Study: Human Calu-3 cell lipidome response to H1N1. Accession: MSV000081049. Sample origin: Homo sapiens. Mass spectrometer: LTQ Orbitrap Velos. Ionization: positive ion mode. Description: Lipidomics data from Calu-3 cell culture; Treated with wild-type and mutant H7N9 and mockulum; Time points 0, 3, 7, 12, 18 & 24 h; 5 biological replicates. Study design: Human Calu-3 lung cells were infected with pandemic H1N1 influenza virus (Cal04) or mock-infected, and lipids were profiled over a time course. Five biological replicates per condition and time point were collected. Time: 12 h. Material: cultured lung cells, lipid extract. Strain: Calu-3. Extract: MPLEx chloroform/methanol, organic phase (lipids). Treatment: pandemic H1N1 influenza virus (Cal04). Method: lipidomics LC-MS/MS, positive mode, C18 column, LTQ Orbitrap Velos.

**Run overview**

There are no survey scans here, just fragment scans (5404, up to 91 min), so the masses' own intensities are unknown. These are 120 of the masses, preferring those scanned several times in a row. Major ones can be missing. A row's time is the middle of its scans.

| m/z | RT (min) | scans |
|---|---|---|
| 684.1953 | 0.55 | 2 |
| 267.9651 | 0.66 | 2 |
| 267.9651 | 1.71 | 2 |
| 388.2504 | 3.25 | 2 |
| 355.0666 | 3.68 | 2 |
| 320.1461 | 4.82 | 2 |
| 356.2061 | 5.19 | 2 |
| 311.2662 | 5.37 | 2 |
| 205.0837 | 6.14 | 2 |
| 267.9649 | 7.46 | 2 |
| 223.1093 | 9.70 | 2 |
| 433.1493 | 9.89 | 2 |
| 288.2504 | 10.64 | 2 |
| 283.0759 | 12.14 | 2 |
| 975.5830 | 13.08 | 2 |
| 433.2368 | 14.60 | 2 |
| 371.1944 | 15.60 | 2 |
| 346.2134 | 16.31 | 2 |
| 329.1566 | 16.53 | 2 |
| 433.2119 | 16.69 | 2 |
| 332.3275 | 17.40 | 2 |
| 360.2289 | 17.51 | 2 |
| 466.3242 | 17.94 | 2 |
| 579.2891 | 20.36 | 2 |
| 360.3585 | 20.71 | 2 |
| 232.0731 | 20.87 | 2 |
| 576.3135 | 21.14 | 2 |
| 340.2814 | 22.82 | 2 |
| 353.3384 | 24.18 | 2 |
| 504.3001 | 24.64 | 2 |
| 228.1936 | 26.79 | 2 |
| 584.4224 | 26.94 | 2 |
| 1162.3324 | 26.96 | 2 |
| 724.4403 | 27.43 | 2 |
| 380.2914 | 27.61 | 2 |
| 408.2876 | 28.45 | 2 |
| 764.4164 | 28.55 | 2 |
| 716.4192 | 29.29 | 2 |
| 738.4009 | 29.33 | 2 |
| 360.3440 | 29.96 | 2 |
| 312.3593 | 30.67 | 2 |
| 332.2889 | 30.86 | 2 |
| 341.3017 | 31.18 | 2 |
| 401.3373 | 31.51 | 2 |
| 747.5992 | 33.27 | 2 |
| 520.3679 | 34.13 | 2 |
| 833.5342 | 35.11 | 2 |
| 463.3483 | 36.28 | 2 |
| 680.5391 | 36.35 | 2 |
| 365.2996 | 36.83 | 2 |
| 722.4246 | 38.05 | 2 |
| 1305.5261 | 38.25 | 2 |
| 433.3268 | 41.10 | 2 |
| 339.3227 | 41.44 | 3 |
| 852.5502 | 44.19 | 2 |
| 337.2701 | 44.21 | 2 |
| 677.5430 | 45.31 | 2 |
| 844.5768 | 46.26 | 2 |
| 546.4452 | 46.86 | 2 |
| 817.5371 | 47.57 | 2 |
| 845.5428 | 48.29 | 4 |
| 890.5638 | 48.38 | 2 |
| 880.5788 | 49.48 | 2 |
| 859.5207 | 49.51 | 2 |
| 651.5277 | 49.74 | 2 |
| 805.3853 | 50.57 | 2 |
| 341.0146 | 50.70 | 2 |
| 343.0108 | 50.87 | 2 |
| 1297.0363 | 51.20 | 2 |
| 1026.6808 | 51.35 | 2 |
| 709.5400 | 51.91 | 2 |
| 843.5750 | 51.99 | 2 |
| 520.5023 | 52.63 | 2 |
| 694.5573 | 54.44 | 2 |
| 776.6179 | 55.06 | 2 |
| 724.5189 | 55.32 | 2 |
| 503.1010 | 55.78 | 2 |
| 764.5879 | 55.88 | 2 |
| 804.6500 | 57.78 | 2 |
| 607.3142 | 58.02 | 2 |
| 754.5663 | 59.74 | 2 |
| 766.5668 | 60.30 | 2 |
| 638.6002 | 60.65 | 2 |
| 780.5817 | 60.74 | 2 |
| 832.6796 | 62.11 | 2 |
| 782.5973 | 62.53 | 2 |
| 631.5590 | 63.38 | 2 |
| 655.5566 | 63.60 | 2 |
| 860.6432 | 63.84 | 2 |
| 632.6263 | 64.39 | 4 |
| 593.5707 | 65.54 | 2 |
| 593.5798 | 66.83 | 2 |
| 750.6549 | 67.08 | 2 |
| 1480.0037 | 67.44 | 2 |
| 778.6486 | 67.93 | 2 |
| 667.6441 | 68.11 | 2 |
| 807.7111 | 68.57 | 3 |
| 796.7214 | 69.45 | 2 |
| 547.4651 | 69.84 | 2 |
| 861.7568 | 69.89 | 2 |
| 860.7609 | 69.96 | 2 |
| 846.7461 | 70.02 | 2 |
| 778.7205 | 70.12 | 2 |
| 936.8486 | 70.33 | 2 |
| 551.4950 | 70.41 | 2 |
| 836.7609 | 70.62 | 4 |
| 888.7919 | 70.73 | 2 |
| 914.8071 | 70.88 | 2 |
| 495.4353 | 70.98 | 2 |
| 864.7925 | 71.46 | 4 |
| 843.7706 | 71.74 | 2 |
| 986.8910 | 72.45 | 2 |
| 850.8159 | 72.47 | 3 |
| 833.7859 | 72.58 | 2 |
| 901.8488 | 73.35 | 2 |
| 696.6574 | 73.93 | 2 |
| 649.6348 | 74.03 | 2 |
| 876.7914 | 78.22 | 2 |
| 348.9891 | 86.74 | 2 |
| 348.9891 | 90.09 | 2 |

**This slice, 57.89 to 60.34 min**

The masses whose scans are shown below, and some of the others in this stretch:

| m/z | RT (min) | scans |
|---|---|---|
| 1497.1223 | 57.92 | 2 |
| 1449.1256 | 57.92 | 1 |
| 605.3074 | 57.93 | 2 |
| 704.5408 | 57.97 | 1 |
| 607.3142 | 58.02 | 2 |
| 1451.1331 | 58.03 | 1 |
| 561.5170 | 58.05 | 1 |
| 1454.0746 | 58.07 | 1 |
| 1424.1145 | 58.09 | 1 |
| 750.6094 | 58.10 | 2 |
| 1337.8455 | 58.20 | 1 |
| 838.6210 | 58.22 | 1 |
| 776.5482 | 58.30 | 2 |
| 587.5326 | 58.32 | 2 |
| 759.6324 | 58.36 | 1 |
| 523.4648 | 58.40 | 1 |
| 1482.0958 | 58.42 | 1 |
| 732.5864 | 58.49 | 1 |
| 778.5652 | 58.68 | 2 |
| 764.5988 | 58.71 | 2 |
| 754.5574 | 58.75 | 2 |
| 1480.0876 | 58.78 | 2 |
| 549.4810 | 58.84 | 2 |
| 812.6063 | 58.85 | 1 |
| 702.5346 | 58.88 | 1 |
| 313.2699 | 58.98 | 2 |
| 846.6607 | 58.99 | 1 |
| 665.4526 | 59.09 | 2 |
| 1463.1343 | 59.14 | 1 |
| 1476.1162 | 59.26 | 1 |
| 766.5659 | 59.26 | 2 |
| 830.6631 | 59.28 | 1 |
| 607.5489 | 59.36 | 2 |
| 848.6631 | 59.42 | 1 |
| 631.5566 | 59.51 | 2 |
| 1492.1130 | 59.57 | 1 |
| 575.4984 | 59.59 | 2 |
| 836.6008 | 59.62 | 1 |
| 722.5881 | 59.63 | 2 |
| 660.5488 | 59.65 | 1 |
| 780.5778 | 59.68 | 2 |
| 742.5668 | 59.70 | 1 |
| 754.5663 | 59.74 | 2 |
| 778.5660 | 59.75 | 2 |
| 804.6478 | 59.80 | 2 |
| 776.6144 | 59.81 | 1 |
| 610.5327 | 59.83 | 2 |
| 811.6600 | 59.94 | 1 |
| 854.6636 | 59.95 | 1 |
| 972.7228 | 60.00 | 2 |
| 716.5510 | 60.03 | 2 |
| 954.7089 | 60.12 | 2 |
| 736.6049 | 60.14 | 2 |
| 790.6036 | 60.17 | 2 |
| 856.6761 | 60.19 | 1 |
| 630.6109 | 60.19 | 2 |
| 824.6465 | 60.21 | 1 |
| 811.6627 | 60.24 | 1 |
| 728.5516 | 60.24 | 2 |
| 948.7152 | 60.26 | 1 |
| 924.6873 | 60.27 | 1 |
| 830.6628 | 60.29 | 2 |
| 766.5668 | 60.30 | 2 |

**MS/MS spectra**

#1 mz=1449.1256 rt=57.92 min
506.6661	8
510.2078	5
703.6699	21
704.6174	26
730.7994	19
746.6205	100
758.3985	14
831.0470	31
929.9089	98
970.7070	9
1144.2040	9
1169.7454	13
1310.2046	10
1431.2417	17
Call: Best ion formula, uncertain: C80H160N3O14P2+. Another ion of the same compound would help confirm this. Much of the strong signal is not assigned to this ion.

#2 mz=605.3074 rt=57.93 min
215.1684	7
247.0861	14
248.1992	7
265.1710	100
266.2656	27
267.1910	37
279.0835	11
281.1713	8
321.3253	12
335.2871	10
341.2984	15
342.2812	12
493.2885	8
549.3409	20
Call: Ion formula C33H51O6P2+; adduct and structure open. A better scan would help confirm this.

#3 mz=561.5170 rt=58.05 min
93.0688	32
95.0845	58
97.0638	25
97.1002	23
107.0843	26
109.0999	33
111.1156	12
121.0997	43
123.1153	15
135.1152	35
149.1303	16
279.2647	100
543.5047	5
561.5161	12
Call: C37H69O3+; most likely C37H68O3 as [M+H]+. No structure assigned.
Annotated peaks:
93.0688 C7H9+
95.0845 C7H11+
97.0638 C6H9O+
97.1002 C7H13+
107.0843 C8H11+
109.0999 C8H13+
111.1156 C8H15+
121.0997 C9H13+
123.1153 C9H15+
135.1152 C10H15+
149.1303 C11H17+
279.2647 C19H35O+
561.5161 C37H69O3+ (precursor)

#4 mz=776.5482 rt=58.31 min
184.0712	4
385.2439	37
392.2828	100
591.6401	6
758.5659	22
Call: Best ion formula, uncertain: C43H80NNaO7P+. Another ion of the same compound would help confirm this.

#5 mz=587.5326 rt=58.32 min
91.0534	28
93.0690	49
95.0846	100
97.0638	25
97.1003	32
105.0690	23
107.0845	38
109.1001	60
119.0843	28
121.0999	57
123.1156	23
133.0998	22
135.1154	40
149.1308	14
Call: Best ion formula, uncertain: C39H71O3+.
Annotated peaks:
91.0534 C7H7+
93.0690 C7H9+
95.0846 C7H11+
97.0638 C6H9O+
97.1003 C7H13+
105.0690 C8H9+
107.0845 C8H11+
109.1001 C8H13+
119.0843 C9H11+
121.0999 C9H13+
123.1156 C9H15+
133.0998 C10H13+
135.1154 C10H15+
149.1308 C11H17+

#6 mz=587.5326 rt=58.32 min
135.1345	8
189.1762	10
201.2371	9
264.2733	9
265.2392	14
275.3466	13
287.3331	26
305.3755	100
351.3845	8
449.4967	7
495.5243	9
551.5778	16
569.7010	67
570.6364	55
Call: Best ion formula, uncertain: C39H71O3+. A better scan would help confirm this. Much of the strong signal is not assigned to this ion.

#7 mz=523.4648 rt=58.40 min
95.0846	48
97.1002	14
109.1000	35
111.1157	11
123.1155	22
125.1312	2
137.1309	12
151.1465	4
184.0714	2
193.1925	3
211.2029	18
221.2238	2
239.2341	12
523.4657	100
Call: Best ion formula, uncertain: C33H63O4+.
Annotated peaks:
95.0846 C7H11+
97.1002 C7H13+
109.1000 C8H13+
111.1157 C8H15+
123.1155 C9H15+
125.1312 C9H17+
137.1309 C10H17+
151.1465 C11H19+
193.1925 C14H25+
211.2029 C14H27O+
221.2238 C16H29+
239.2341 C16H31O+
523.4657 C33H63O4+ (precursor)

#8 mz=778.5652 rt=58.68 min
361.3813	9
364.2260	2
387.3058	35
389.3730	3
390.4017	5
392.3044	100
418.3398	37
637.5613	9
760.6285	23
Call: Ion formula C45H81NO7P+; adduct and structure open. Likely class: Glycerophospholipids. A better scan would help confirm this.
Annotated peaks:
418.3398 C23H49NO3P+
637.5613 C40H78O3P+

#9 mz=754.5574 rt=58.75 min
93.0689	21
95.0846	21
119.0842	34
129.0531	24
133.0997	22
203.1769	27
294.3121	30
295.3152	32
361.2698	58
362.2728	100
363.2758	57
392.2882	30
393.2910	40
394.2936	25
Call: By mass alone: 133.0997 C10H13+, 129.0531 C6H9O3+, 119.0842 C9H11+, 95.0846 C7H11+, 93.0689 C7H9+.

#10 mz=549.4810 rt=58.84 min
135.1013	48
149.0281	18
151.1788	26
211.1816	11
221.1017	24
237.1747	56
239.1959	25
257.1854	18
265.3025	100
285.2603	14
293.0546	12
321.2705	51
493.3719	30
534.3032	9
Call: Ion formula C35H65O4+; adduct and structure open. A better scan would help confirm this. Much of the strong signal is not assigned to this ion.

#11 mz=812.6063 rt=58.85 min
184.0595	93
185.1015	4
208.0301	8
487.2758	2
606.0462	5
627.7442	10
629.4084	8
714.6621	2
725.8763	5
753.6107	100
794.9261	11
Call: Best ion formula, uncertain: C44H88NNaO8P+.

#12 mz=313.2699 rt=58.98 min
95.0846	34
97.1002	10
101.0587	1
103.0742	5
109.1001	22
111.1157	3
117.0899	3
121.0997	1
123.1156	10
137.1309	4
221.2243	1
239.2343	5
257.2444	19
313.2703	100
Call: Probably MG 16:0, C19H38O4, as [M+H-H2O]+.
Annotated peaks:
95.0846 C7H11+
97.1002 C7H13+
101.0587 C5H9O2+
103.0742 C5H11O2+
109.1001 C8H13+
111.1157 C8H15+
117.0899 C6H13O2+
123.1156 C9H15+
137.1309 C10H17+
221.2243 C16H29+ (C3H8O3 lost)
239.2343 C16H31O+ (C3H6O2 lost)
257.2444 C16H33O2+ (C3H4O lost)
313.2703 C19H37O3+ (precursor)

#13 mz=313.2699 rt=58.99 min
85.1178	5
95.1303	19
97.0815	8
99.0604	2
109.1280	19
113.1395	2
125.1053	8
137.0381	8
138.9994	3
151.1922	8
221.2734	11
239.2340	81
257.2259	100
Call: Ion formula C19H37O3+; adduct and structure open. A better scan would help confirm this.

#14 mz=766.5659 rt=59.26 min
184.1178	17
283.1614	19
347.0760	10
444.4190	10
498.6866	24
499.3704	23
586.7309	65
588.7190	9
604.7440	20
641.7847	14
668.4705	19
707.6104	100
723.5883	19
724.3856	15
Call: Ion formula C44H81NO7P+; adduct and structure open. A better scan would help confirm this.

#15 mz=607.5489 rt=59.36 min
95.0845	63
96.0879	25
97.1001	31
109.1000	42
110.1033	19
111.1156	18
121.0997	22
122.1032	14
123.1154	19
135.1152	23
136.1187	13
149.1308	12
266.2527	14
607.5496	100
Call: By mass alone: 149.1308 C11H17+, 135.1152 C10H15+, 123.1154 C9H15+, 121.0997 C9H13+, 111.1156 C8H15+, 109.1000 C8H13+, 97.1001 C7H13+, 95.0845 C7H11+.

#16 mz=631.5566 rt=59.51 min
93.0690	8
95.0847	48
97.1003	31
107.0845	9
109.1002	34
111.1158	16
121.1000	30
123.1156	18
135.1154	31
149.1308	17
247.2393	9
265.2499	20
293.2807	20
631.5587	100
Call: By mass alone: 149.1308 C11H17+, 135.1154 C10H15+, 123.1156 C9H15+, 121.1000 C9H13+, 111.1158 C8H15+, 109.1002 C8H13+, 107.0845 C8H11+, 97.1003 C7H13+, 95.0847 C7H11+, 93.0690 C7H9+. Tentative formulas, best first: C36H75N2O6+, score 0.15.

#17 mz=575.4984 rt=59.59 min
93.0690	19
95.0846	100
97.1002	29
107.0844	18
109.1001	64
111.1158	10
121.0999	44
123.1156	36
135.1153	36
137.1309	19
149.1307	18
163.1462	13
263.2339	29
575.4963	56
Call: Ion formula C37H67O4+; adduct and structure open. Likely class: Glycerolipids.
Annotated peaks:
93.0690 C7H9+
95.0846 C7H11+
97.1002 C7H13+
107.0844 C8H11+
109.1001 C8H13+
111.1158 C8H15+
121.0999 C9H13+
123.1156 C9H15+
135.1153 C10H15+
137.1309 C10H17+
149.1307 C11H17+
163.1462 C12H19+
263.2339 C18H31O+
575.4963 C37H67O4+ (precursor)

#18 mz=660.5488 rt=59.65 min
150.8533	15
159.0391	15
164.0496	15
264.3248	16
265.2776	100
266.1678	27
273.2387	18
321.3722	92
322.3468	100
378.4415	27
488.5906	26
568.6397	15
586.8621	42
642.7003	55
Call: Ion formula C41H74NO5+; adduct and structure open. A better scan would help confirm this.

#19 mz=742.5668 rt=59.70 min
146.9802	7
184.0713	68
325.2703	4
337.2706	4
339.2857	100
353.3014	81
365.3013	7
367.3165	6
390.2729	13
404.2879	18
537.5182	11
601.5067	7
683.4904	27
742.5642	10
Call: Best ion formula, uncertain: C42H81NO7P+.
Annotated peaks:
184.0713 C5H15NO4P+
339.2857 C21H39O3+
353.3014 C22H41O3+
365.3013 C23H41O3+
367.3165 C23H43O3+
390.2729 C20H41NO4P+
404.2879 C21H43NO4P+
537.5182 C35H69O3+
742.5642 C42H81NO7P+ (precursor)

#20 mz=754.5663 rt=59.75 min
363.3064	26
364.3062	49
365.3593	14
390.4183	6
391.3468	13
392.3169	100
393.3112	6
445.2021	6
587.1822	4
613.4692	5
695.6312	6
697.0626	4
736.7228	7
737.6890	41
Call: Ion formula C43H81NO7P+; adduct and structure open. Likely class: Glycerophospholipids. A better scan would help confirm this.
Annotated peaks:
393.3112 C28H41O+

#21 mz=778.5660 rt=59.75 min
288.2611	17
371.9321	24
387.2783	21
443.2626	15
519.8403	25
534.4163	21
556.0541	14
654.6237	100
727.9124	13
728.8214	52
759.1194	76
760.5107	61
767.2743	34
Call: Ion formula C45H81NO7P+; adduct and structure open. A better scan would help confirm this. Much of the strong signal is not assigned to this ion.

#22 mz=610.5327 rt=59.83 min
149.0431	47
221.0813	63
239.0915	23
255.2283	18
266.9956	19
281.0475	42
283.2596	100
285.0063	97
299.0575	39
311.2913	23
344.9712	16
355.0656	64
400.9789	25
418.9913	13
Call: Likely siloxane background ion.

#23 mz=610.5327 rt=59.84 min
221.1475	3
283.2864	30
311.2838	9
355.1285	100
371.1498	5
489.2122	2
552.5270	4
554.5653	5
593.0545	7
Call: Likely siloxane background ion. A better scan would help confirm this.

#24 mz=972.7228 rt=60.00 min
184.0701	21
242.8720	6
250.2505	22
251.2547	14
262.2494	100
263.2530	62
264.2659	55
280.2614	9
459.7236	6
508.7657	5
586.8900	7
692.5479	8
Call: C54H102NO13+; most likely C54H101NO13 as [M+H]+. No structure assigned.
Annotated peaks:
250.2505 C17H32N+
262.2494 C18H32N+
264.2659 C18H34N+
280.2614 C18H34NO+

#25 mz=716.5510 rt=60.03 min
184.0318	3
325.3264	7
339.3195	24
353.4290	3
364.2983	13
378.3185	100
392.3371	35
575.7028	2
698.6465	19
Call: Ion formula C40H79NO7P+; adduct and structure open. A better scan would help confirm this.

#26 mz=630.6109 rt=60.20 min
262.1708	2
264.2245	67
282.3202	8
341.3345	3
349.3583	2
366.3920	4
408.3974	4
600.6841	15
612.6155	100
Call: Ion formula C42H80NO2+; adduct and structure open. A better scan would help confirm this. Much of the strong signal is not assigned to this ion.

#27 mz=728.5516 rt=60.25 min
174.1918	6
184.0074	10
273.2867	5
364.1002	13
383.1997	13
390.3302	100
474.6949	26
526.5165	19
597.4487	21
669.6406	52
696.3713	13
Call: Ion formula C41H79NO7P+; adduct and structure open. A better scan would help confirm this.

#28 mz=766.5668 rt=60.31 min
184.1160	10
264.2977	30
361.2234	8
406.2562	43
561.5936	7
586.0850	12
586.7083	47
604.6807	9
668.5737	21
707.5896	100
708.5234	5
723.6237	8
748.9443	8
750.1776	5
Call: Best ion formula, uncertain: C44H81NO7P+. Much of the strong signal is not assigned to this ion.

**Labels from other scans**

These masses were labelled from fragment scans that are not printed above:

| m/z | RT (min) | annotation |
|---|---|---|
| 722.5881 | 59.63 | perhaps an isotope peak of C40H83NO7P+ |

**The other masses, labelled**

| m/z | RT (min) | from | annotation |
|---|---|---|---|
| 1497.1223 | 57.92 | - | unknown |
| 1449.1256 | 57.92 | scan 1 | tentatively C80H160N3O14P2+ (the spectrum may be mixed) |
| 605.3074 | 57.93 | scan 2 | probably C33H51O6P2+ |
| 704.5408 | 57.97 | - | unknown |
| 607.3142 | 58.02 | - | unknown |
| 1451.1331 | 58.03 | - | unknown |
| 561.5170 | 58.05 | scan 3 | probably C37H68O3 [M+H]+ |
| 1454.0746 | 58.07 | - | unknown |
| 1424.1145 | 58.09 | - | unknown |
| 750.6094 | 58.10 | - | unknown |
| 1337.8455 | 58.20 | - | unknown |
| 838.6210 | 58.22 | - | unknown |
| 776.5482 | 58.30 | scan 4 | tentatively C43H80NNaO7P+ |
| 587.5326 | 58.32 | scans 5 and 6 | tentatively C39H71O3+ |
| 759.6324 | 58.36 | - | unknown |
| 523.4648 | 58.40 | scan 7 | tentatively C33H63O4+ |
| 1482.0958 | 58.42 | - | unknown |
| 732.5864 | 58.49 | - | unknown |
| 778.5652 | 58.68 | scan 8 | probably C45H81NO7P+ |
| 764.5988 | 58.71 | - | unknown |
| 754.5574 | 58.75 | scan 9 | unknown |
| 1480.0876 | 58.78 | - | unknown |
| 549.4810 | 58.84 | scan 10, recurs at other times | probably C35H65O4+ (the spectrum may be mixed) (perhaps background, or a peak's tail) |
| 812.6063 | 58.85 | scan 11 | tentatively C44H88NNaO8P+ |
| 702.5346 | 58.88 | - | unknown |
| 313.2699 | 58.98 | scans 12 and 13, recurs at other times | likely MG 16:0, C19H38O4 [M+H-H2O]+ (perhaps background, or a peak's tail) |
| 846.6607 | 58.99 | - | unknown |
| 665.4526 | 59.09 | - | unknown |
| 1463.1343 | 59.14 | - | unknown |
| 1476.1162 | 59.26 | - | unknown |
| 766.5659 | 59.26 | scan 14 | probably C44H81NO7P+ |
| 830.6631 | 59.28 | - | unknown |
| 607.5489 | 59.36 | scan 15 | unknown |
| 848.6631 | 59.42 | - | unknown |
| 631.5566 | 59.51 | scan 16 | unknown |
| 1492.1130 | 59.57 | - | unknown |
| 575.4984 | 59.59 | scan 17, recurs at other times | C37H67O4+ (perhaps background, or a peak's tail) |
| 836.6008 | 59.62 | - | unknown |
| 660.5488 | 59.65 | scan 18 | probably C41H74NO5+ |
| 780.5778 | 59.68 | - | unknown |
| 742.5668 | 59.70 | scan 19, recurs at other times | tentatively C42H81NO7P+ (perhaps background, or a peak's tail) |
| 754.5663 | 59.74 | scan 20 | probably C43H81NO7P+ |
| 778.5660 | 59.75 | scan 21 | probably C45H81NO7P+ (the spectrum may be mixed) |
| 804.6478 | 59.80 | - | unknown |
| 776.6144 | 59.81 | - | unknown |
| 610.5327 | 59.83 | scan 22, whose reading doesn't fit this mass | unknown |
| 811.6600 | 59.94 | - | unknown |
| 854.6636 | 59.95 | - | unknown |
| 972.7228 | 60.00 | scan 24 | probably C54H101NO13 [M+H]+ |
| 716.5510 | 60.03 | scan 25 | probably C40H79NO7P+ |
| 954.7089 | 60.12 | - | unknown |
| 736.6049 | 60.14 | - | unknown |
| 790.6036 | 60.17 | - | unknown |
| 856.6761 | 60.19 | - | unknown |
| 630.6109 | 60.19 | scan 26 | probably C42H80NO2+ (the spectrum may be mixed) |
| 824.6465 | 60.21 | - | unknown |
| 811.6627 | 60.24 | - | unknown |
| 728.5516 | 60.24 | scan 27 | probably C41H79NO7P+ |
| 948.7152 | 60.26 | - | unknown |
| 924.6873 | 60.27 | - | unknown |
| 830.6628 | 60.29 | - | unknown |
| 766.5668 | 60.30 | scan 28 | tentatively C44H81NO7P+ (the spectrum may be mixed) |